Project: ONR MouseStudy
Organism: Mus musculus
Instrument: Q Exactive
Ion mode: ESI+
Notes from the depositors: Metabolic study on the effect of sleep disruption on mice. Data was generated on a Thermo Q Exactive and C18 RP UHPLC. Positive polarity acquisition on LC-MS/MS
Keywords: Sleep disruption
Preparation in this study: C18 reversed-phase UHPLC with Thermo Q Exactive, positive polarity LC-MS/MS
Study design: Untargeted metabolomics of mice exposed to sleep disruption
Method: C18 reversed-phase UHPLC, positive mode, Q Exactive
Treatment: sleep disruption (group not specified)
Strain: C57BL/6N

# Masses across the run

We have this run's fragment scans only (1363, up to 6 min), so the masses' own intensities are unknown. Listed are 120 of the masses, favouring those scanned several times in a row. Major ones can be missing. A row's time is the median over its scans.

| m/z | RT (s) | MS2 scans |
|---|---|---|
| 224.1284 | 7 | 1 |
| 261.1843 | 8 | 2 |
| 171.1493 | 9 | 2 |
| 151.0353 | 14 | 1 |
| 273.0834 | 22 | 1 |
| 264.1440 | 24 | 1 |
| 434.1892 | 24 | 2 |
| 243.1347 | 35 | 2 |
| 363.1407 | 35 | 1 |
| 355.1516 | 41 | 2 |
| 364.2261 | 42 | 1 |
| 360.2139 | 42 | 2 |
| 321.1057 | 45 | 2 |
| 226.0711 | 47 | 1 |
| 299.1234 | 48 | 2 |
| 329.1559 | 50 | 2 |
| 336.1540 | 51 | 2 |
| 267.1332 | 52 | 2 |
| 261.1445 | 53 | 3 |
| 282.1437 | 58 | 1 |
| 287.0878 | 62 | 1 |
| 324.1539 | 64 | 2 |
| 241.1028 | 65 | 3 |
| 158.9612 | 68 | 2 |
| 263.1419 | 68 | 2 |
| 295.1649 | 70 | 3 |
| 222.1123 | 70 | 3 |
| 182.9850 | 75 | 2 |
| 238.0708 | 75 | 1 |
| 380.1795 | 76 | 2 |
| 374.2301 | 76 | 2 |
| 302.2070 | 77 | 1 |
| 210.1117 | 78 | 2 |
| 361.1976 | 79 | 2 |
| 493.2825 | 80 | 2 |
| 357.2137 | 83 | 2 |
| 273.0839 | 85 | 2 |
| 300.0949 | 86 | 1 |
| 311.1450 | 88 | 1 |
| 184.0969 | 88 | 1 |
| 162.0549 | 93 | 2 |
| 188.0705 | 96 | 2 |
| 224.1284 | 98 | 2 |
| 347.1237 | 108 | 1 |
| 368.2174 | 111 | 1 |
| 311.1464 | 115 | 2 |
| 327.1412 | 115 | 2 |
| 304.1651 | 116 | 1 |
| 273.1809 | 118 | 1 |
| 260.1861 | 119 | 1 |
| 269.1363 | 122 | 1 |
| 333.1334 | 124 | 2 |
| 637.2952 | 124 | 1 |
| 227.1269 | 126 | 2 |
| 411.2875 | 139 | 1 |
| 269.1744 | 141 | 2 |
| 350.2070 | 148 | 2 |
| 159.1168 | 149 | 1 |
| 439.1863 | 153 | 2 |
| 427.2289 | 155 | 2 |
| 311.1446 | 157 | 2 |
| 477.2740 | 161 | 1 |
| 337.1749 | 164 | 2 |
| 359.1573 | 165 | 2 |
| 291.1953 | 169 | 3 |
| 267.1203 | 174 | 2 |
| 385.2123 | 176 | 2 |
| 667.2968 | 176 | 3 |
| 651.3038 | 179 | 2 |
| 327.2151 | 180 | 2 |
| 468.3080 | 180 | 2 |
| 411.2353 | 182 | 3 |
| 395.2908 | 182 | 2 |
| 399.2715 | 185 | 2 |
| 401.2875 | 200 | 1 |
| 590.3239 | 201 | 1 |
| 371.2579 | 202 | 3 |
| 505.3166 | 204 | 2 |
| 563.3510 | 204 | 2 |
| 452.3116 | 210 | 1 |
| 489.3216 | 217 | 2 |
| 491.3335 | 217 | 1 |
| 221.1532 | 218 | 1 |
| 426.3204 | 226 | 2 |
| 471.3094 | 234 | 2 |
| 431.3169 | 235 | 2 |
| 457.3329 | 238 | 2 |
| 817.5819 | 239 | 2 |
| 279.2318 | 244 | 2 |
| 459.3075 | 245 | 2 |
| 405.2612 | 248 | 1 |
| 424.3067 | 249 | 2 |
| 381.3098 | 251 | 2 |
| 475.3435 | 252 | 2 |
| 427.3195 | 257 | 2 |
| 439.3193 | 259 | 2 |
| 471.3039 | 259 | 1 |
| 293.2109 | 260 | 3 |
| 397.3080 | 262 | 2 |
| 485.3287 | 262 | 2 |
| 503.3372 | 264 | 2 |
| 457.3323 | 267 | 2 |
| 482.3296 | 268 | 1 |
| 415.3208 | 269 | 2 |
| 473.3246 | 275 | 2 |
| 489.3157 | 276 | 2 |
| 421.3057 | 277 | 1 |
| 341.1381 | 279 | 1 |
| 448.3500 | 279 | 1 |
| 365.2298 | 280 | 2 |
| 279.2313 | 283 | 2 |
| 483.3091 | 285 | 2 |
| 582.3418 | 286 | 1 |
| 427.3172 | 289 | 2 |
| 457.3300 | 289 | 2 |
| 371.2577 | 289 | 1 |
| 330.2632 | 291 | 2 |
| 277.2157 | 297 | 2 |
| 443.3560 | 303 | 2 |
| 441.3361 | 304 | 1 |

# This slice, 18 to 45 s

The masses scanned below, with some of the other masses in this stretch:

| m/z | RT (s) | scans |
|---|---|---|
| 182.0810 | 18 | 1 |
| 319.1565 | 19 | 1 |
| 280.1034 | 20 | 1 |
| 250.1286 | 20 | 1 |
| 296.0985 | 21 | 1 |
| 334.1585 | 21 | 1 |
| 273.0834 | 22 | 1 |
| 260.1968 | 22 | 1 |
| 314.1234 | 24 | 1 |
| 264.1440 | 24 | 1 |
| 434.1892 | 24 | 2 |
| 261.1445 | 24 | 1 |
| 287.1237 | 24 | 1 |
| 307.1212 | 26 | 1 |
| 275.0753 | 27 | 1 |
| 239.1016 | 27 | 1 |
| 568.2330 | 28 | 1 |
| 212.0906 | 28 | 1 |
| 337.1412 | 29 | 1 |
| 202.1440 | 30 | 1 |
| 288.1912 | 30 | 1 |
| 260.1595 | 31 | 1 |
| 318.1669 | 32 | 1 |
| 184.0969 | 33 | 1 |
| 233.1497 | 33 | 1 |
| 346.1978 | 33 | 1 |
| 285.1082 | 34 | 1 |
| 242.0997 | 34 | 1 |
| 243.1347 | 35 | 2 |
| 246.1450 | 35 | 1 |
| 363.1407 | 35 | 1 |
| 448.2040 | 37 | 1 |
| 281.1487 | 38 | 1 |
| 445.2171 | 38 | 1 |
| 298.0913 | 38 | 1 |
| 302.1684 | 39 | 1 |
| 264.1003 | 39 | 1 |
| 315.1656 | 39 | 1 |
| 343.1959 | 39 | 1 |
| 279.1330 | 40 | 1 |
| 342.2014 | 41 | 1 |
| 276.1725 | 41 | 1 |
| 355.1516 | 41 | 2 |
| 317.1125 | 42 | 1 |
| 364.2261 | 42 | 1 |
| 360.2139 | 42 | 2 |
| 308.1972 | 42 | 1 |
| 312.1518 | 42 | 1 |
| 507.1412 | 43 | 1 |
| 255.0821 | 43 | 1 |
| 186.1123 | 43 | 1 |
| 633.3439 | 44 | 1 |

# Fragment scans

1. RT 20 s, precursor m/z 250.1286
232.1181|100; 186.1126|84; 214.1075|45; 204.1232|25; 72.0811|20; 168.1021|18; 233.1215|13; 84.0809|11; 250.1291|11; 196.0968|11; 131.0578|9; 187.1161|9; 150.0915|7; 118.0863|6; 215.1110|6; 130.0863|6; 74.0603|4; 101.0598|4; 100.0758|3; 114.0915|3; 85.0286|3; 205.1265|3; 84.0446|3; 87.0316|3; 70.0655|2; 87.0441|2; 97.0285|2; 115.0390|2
Ion C10H20NO6+, likely [M+H]+ of C10H19NO6; structure open. (p = 0.99).
Chance of each structure for C10H19NO6 [M+H]+:
  14% CC(C)C(NCC1(O)OCC(O)C1O)C(=O)O (in silico)
  13% CC(C)C(NCC(=O)C(O)C(O)CO)C(=O)O
  4% O=C(O)CCCCNCC1(O)OCC(O)C1O
  69% other
Peak assignments:
  250.1291 precursor
  232.1181 C10H18NO5+ (loss of H2O)
  214.1075 C10H16NO4+ (loss of 2 H2O)
  204.1232 C9H18NO4+ (loss of CH2O2)
  196.0968 C10H14NO3+ (loss of 3 H2O)
  186.1126 C9H16NO3+ (loss of CH2O2 + H2O)
  168.1021 C9H14NO2+
  150.0915 C9H12NO+
  130.0863 C6H12NO2+
  118.0863 C5H12NO2+
  84.0809 C5H10N+
  74.0603 C3H8NO+
  72.0811 C4H10N+

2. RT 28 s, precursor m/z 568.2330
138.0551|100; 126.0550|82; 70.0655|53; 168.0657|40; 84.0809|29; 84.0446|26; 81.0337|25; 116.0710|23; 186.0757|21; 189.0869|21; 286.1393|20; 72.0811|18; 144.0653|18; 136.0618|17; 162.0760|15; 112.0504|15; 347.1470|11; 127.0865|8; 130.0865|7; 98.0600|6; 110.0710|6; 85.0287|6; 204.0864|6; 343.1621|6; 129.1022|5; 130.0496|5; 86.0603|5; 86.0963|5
Ion C22H38N3O14+, likely [M+H]+ of C22H37N3O14; structure open. (p = 0.97).
Peak assignments:
  286.1393 C12H20N3O5+
  204.0864 C8H14NO5+
  189.0869 C7H13N2O4+
  186.0757 C8H12NO4+
  168.0657 C8H10NO3+
  162.0760 C6H12NO4+
  144.0653 C6H10NO3+
  138.0551 C7H8NO2+
  130.0865 C6H12NO2+
  130.0496 C5H8NO3+
  129.1022 C6H13N2O+
  127.0865 C6H11N2O+
  126.0550 C6H8NO2+
  116.0710 C5H10NO2+
  112.0504 C4H6N3O+
  110.0710 C5H8N3+
  98.0600 C5H8NO+
  86.0963 C5H12N+
  86.0603 C4H8NO+
  85.0287 C4H5O2+
  84.0809 C5H10N+
  84.0446 C4H6NO+
  81.0337 C5H5O+
  72.0811 C4H10N+
  70.0655 C4H8N+

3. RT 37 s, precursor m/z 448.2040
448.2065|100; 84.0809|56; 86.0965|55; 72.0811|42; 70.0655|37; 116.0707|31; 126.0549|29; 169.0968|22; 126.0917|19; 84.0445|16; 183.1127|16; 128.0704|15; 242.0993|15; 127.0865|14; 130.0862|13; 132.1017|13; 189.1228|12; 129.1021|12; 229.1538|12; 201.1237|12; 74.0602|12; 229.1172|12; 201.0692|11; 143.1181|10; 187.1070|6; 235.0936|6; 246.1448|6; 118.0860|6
By mass alone: 143.1181 C7H15N2O+, 126.0917 C7H12NO+, 118.0860 C5H12NO2+, 116.0707 C5H10NO2+, 86.0965 C5H12N+, 84.0809 C5H10N+, 84.0445 C4H6NO+, 74.0602 C3H8NO+, 72.0811 C4H10N+, 70.0655 C4H8N+.

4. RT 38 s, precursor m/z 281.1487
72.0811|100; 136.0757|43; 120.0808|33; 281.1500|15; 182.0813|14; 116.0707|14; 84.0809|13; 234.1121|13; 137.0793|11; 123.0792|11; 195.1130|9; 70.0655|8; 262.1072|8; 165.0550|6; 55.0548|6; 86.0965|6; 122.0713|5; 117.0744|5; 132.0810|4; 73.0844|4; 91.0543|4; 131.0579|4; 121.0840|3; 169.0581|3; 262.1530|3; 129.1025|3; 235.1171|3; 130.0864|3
[M+H]+ of C14H20N2O4; a weak lead is Val-Tyr, CC(C)C(N)C(=O)NC(Cc1ccc(O)cc1)C(=O)O or something close to it. (p = 0.63).
Chance of each structure for C14H20N2O4 [M+H]+:
  20% Val-Tyr, CC(C)C(N)C(=O)NC(Cc1ccc(O)cc1)C(=O)O
  5% Tyrosyl-Valine, CC(C)C(NC(=O)C(N)Cc1ccc(O)cc1)C(=O)O
  75% other
Peak assignments:
  281.1500 precursor
  234.1121 C13H16NO3+ (loss of CH5NO)
  195.1130 C10H15N2O2+ (loss of C4H6O2)
  182.0813 C9H12NO3+ (loss of C5H9NO)
  165.0550 C9H9O3+
  136.0757 C8H10NO+
  132.0810 C9H10N+
  120.0808 C8H10N+
  116.0707 C5H10NO2+
  86.0965 C5H12N+
  84.0809 C5H10N+
  72.0811 C4H10N+
  70.0655 C4H8N+
  55.0548 C4H7+

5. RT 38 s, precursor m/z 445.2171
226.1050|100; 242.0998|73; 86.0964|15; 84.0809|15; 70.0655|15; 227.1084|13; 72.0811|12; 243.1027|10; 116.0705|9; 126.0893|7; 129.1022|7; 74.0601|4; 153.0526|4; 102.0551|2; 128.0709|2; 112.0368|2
By mass alone: 116.0705 C5H10NO2+, 86.0964 C5H12N+, 84.0809 C5H10N+, 72.0811 C4H10N+, 70.0655 C4H8N+.

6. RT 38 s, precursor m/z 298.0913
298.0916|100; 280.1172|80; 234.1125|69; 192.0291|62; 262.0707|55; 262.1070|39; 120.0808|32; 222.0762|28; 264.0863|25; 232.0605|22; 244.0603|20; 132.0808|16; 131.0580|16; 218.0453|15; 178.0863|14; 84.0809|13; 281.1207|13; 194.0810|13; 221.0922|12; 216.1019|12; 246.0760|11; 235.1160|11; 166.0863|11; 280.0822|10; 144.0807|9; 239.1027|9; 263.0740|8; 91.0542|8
Ion C13H16NO7+, likely [M+H]+ of C13H15NO7; structure open. This scan alone may not settle the call. (p = 0.79).
Peak assignments:
  298.0916 precursor
  280.0822 C13H14NO6+ (loss of H2O)
  262.0707 C13H12NO5+ (loss of 2 H2O)
  244.0603 C13H10NO4+ (loss of 3 H2O)
  232.0605 C12H10NO4+
  222.0762 C11H12NO4+ (loss of C2H4O3)
  218.0453 C11H8NO4+
  194.0810 C10H12NO3+
  192.0291 C9H6NO4+
  178.0863 C10H12NO2+
  166.0863 C9H12NO2+
  144.0807 C10H10N+
  132.0808 C9H10N+
  120.0808 C8H10N+
  91.0542 C7H7+
  84.0809 C5H10N+

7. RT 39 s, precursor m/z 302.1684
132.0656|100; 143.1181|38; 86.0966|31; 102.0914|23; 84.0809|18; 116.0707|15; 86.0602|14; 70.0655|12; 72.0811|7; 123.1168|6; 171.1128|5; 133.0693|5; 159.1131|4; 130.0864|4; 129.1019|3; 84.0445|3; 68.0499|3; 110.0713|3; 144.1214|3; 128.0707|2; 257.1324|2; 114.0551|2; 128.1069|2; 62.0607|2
By mass alone: 132.0656 C5H10NO3+, 123.1168 C9H15+, 116.0707 C5H10NO2+, 86.0966 C5H12N+, 86.0602 C4H8NO+, 84.0809 C5H10N+, 72.0811 C4H10N+, 70.0655 C4H8N+.

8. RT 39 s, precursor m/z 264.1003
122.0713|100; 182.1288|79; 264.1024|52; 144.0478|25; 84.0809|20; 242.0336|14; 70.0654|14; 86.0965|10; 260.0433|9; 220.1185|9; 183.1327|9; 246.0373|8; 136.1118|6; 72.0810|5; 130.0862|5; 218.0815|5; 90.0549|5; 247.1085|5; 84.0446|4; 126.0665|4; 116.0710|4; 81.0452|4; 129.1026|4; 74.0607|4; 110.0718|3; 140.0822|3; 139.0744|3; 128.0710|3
Ranked ion formulas (unconfirmed): C9H18N3O4S+ 0.10. By mass alone: 136.1118 C9H14N+, 86.0965 C5H12N+, 84.0809 C5H10N+, 72.0810 C4H10N+, 70.0654 C4H8N+.

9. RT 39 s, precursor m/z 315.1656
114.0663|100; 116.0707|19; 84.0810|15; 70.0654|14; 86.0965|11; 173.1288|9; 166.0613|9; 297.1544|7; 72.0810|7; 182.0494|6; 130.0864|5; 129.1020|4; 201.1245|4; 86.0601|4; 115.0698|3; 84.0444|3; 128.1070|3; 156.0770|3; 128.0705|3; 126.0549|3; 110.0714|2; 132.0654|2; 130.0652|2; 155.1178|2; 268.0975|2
Best ion formula, uncertain: C13H23N4O5+. This ion alone may not settle the call. (p = 0.87).
Peak assignments:
  297.1544 C13H21N4O4+ (loss of H2O)
  173.1288 C8H17N2O2+
  166.0613 C7H8N3O2+
  130.0864 C6H12NO2+
  114.0663 C4H8N3O+
  86.0965 C5H12N+
  84.0810 C5H10N+
  72.0810 C4H10N+
  70.0654 C4H8N+

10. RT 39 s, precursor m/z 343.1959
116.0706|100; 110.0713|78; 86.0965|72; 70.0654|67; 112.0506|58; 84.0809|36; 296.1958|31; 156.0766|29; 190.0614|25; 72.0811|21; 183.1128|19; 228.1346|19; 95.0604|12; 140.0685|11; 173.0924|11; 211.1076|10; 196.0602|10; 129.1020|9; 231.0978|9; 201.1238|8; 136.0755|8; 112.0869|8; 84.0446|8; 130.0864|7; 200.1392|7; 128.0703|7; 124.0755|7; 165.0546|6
[M+H]+ of C15H26N4O5; a weak lead is Leu-Asn-Pro, CC(C)CC(N)C(=O)NC(CC(N)=O)C(=O)N1CCCC1C(=O)O or something close to it. (p = 0.51).
Chance of each structure for C15H26N4O5 [M+H]+:
  12% Leu-Asn-Pro, CC(C)CC(N)C(=O)NC(CC(N)=O)C(=O)N1CCCC1C(=O)O
  6% Ile-Asn-Pro, CCC(C)C(N)C(=O)NC(CC(N)=O)C(=O)N1CCCC1C(=O)O
  82% other
Peak assignments:
  231.0978 C9H15N2O5+
  228.1346 C10H18N3O3+
  211.1076 C10H15N2O3+
  201.1238 C9H17N2O3+
  200.1392 C9H18N3O2+
  196.0602 C9H10NO4+
  183.1128 C9H15N2O2+
  173.0924 C7H13N2O3+
  165.0546 C9H9O3+
  156.0766 C6H10N3O2+
  140.0685 C5H8N4O+•
  136.0755 C8H10NO+
  130.0864 C6H12NO2+
  129.1020 C6H13N2O+
  128.0703 C6H10NO2+
  124.0755 C7H10NO+
  116.0706 C5H10NO2+
  112.0869 C5H10N3+
  112.0506 C4H6N3O+
  110.0713 C5H8N3+
  95.0604 C5H7N2+
  86.0965 C5H12N+
  84.0809 C5H10N+
  84.0446 C4H6NO+
  72.0811 C4H10N+
  70.0654 C4H8N+

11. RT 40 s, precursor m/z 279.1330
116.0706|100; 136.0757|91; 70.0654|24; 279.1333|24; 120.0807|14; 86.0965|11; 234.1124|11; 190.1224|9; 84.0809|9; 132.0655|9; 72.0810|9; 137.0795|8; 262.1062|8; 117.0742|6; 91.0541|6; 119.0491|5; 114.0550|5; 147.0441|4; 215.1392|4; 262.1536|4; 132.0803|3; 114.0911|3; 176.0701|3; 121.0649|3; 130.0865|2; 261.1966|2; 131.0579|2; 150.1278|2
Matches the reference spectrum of tyrosyl-proline. Formula C14H18N2O4, ion [M+H]+, structure NC(Cc1ccc(O)cc1)C(=O)N1CCCC1C(=O)O.
Peak assignments:
  279.1333 precursor
  262.1062 C14H16NO4+ (loss of NH3)
  234.1124 C13H16NO3+ (loss of CH3NO)
  176.0701 C10H10NO2+
  147.0441 C9H7O2+
  136.0757 C8H10NO+ tyrosine immonium
  132.0803 C9H10N+
  132.0655 C5H10NO3+
  121.0649 C8H9O+
  120.0807 C8H10N+ phenylalanine immonium
  119.0491 C8H7O+
  116.0706 C5H10NO2+ (*N1CCCC1C(=O)O)
  114.0550 C5H8NO2+ (*N1CCCC1C(=O)O)
  91.0541 C7H7+ benzyl/tropylium
  86.0965 C5H12N+
  84.0809 C5H10N+
  72.0810 C4H10N+
  70.0654 C4H8N+ pyrrolinium (proline/pyrrolidine immonium)

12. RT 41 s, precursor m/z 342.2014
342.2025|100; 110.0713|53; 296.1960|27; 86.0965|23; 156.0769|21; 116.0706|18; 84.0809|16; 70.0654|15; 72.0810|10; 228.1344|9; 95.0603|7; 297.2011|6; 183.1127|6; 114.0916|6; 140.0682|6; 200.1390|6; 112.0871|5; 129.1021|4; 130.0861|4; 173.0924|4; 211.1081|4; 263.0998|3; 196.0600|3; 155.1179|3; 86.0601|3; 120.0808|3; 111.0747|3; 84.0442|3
Best ion formula, uncertain: C16H28N3O5+. (p = 0.75).
Peak assignments:
  342.2025 precursor
  296.1960 C15H26N3O3+ (loss of CH2O2)
  228.1344 C10H18N3O3+
  211.1081 C10H15N2O3+
  200.1390 C9H18N3O2+
  196.0600 C9H10NO4+
  183.1127 C9H15N2O2+
  173.0924 C7H13N2O3+
  156.0769 C6H10N3O2+
  155.1179 C8H15N2O+
  130.0861 C6H12NO2+
  129.1021 C6H13N2O+
  120.0808 C8H10N+
  116.0706 C5H10NO2+
  114.0916 C6H12NO+
  112.0871 C5H10N3+
  110.0713 C5H8N3+
  95.0603 C5H7N2+
  86.0965 C5H12N+
  86.0601 C4H8NO+
  84.0809 C5H10N+
  84.0442 C4H6NO+
  72.0810 C4H10N+
  70.0654 C4H8N+

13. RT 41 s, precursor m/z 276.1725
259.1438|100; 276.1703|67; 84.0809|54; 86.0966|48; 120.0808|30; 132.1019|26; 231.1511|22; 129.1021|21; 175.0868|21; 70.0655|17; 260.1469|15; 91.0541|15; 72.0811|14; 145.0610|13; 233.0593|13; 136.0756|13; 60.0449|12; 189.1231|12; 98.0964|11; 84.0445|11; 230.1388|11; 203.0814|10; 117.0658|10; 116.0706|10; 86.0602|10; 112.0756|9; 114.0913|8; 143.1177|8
Best ion formula, uncertain: C15H22N3O2+. (p = 0.79).
Peak assignments:
  276.1703 precursor
  259.1438 C15H19N2O2+ (loss of NH3)
  203.0814 C11H11N2O2+ (loss of C4H11N)
  175.0868 C10H11N2O+
  143.1177 C7H15N2O+
  136.0756 C8H10NO+
  132.1019 C6H14NO2+
  129.1021 C6H13N2O+
  120.0808 C8H10N+
  117.0658 C4H9N2O2+
  116.0706 C5H10NO2+
  114.0913 C6H12NO+
  112.0756 C6H10NO+
  98.0964 C6H12N+
  91.0541 C7H7+
  86.0966 C5H12N+
  86.0602 C4H8NO+
  84.0809 C5H10N+
  84.0445 C4H6NO+
  72.0811 C4H10N+
  70.0655 C4H8N+
  60.0449 C2H6NO+

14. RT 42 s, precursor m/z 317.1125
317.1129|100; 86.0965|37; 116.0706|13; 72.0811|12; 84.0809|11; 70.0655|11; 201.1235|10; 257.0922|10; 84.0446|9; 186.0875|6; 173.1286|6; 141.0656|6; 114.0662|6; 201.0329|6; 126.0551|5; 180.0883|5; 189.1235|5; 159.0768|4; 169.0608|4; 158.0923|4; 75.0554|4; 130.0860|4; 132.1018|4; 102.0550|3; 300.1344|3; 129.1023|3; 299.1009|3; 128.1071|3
Ranked ion formulas (unconfirmed): C16H17N2O5+ 0.82. The first would be C16H16N2O5 as [M+H]+. If C16H17N2O5+: assigned product ions: 299.1009 C16H15N2O4+, 257.0922 C14H13N2O3+, 169.0608 C7H9N2O3+, 159.0768 C6H11N2O3+, 141.0656 C6H9N2O2+, 130.0860 C6H12NO2+, 126.0551 C6H8NO2+, 116.0706 C5H10NO2+, 102.0550 C4H8NO2+, 84.0809 C5H10N+, 84.0446 C4H6NO+, 75.0554 C2H7N2O+, 72.0811 C4H10N+, 70.0655 C4H8N+. Neutral losses: C2H4O2 to 257.0922.

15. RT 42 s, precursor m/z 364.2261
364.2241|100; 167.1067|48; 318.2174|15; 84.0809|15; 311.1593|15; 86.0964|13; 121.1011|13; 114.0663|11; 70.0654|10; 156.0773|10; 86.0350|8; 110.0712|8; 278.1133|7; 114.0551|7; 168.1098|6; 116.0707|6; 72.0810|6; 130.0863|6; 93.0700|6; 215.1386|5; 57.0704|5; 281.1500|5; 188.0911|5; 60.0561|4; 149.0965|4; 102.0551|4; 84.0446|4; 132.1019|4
By mass alone: 149.0965 C10H13O+, 116.0707 C5H10NO2+, 114.0551 C5H8NO2+, 102.0551 C4H8NO2+, 93.0700 C7H9+, 86.0964 C5H12N+, 84.0809 C5H10N+, 84.0446 C4H6NO+, 72.0810 C4H10N+, 70.0654 C4H8N+, 57.0704 C4H9+.

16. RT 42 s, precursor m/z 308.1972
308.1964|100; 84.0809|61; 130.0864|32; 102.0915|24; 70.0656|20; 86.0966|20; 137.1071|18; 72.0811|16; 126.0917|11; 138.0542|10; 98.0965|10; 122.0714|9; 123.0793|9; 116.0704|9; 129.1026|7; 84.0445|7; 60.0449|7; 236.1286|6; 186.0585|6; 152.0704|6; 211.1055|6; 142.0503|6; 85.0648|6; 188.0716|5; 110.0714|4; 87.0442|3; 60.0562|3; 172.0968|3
Best ion formula, uncertain: C16H26N3O3+. This scan alone may not settle the call. (p = 0.79).
Peak assignments:
  308.1964 precursor
  236.1286 C13H18NO3+ (loss of C3H8N2)
  172.0968 C8H14NO3+
  152.0704 C8H10NO2+
  142.0503 C6H8NO3+
  138.0542 C7H8NO2+
  137.1071 C8H13N2+
  130.0864 C6H12NO2+
  129.1026 C6H13N2O+
  126.0917 C7H12NO+
  123.0793 C6H9N3+•
  122.0714 C6H8N3+
  116.0704 C5H10NO2+
  110.0714 C5H8N3+
  102.0915 C5H12NO+
  98.0965 C6H12N+
  87.0442 C4H7O2+
  86.0966 C5H12N+
  85.0648 C5H9O+
  84.0809 C5H10N+
  84.0445 C4H6NO+
  72.0811 C4H10N+
  70.0656 C4H8N+
  60.0449 C2H6NO+

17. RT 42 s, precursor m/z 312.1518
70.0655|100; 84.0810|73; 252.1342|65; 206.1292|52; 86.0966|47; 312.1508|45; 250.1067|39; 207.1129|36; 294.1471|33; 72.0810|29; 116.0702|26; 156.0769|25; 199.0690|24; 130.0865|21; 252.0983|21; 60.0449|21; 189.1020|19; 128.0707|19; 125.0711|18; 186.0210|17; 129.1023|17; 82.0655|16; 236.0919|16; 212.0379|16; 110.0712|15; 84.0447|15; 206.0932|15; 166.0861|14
Ion C12H23N3NaO5+, likely [M+Na]+ of C12H23N3O5; structure open. (p = 0.93). Likely class: Carboxylic acids and derivatives. This ion alone may not settle the call.
Peak assignments:
  312.1508 precursor
  252.1342 C12H18N3O3+
  207.1129 C11H15N2O2+
  206.1292 C11H16N3O+
  206.0932 C10H12N3O2+
  199.0690 C6H12N2NaO4+
  189.1020 C11H13N2O+
  166.0861 C9H12NO2+
  156.0769 C6H10N3O2+
  130.0865 C6H12NO2+
  129.1023 C6H13N2O+
  128.0707 C6H10NO2+
  125.0711 C6H9N2O+
  116.0702 C5H10NO2+
  110.0712 C5H8N3+
  86.0966 C5H12N+
  84.0810 C5H10N+
  84.0447 C4H6NO+
  82.0655 C5H8N+
  72.0810 C4H10N+
  70.0655 C4H8N+
  60.0449 C2H6NO+

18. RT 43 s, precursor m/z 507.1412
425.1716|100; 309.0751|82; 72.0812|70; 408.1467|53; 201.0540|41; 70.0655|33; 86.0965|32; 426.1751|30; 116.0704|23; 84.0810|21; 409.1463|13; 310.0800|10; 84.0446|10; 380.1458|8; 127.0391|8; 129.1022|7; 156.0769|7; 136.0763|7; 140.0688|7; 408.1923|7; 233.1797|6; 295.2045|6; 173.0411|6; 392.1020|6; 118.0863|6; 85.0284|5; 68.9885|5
By mass alone: 136.0763 C8H10NO+, 118.0863 C5H12NO2+, 116.0704 C5H10NO2+, 86.0965 C5H12N+, 85.0284 C4H5O2+, 84.0810 C5H10N+, 84.0446 C4H6NO+, 72.0812 C4H10N+, 70.0655 C4H8N+.

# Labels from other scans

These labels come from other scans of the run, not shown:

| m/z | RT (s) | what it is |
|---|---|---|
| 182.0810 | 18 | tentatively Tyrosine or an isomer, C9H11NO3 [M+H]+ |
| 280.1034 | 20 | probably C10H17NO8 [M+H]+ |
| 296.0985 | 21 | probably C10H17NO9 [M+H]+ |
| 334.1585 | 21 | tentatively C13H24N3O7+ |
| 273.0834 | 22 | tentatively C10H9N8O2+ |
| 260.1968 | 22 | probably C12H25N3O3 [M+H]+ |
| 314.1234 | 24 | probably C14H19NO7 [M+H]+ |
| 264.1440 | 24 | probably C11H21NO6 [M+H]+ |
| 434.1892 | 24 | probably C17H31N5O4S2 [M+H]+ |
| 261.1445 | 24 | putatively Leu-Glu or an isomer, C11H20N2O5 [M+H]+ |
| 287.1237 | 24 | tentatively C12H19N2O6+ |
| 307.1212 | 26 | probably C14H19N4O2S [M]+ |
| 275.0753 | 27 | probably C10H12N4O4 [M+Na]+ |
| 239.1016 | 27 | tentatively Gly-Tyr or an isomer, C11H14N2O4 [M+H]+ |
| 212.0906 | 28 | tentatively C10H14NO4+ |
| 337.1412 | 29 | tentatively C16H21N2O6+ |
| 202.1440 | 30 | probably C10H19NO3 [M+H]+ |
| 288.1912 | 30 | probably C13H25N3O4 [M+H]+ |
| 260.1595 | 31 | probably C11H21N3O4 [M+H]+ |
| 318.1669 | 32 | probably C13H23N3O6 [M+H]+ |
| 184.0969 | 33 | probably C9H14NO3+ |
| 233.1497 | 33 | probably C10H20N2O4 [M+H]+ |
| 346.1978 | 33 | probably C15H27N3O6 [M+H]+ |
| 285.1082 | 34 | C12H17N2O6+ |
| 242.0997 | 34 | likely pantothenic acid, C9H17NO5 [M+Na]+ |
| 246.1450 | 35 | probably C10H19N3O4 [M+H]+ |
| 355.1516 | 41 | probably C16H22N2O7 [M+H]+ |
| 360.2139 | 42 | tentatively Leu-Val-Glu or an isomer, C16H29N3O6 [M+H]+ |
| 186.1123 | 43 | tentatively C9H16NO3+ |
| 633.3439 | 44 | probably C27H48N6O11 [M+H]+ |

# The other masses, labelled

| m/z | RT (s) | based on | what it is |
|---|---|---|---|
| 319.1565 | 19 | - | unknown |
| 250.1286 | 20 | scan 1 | probably C10H19NO6 [M+H]+ |
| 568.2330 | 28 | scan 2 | probably C22H37N3O14 [M+H]+ |
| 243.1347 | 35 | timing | probably [M+H-NH3]+ of the molecule that gives 260.1595 (C11H21N3O4) |
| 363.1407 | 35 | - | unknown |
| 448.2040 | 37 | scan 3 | unknown |
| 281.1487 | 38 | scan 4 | tentatively Val-Tyr or an isomer, C14H20N2O4 [M+H]+ |
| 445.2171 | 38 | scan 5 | unknown |
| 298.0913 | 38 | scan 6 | probably C13H15NO7 [M+H]+ |
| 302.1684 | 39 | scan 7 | unknown |
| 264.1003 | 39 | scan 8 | unknown |
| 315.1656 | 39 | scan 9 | tentatively C13H23N4O5+ |
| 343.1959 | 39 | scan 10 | tentatively Leu-Asn-Pro or an isomer, C15H26N4O5 [M+H]+ |
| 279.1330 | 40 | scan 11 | putatively tyrosyl-proline, C14H18N2O4 [M+H]+ |
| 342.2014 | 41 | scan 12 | tentatively C16H28N3O5+ |
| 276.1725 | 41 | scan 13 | tentatively C15H22N3O2+ |
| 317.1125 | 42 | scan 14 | unknown |
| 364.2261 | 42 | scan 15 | unknown |
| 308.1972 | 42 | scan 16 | tentatively C16H26N3O3+ |
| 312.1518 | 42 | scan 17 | probably C12H23N3O5 [M+Na]+ |
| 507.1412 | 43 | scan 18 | unknown |
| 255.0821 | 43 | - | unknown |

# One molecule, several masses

- At 31 s, 2 masses probably come from one molecule, C11H21N3O4: 260.1595 [M+H]+ and 243.1347 [M+H-NH3]+.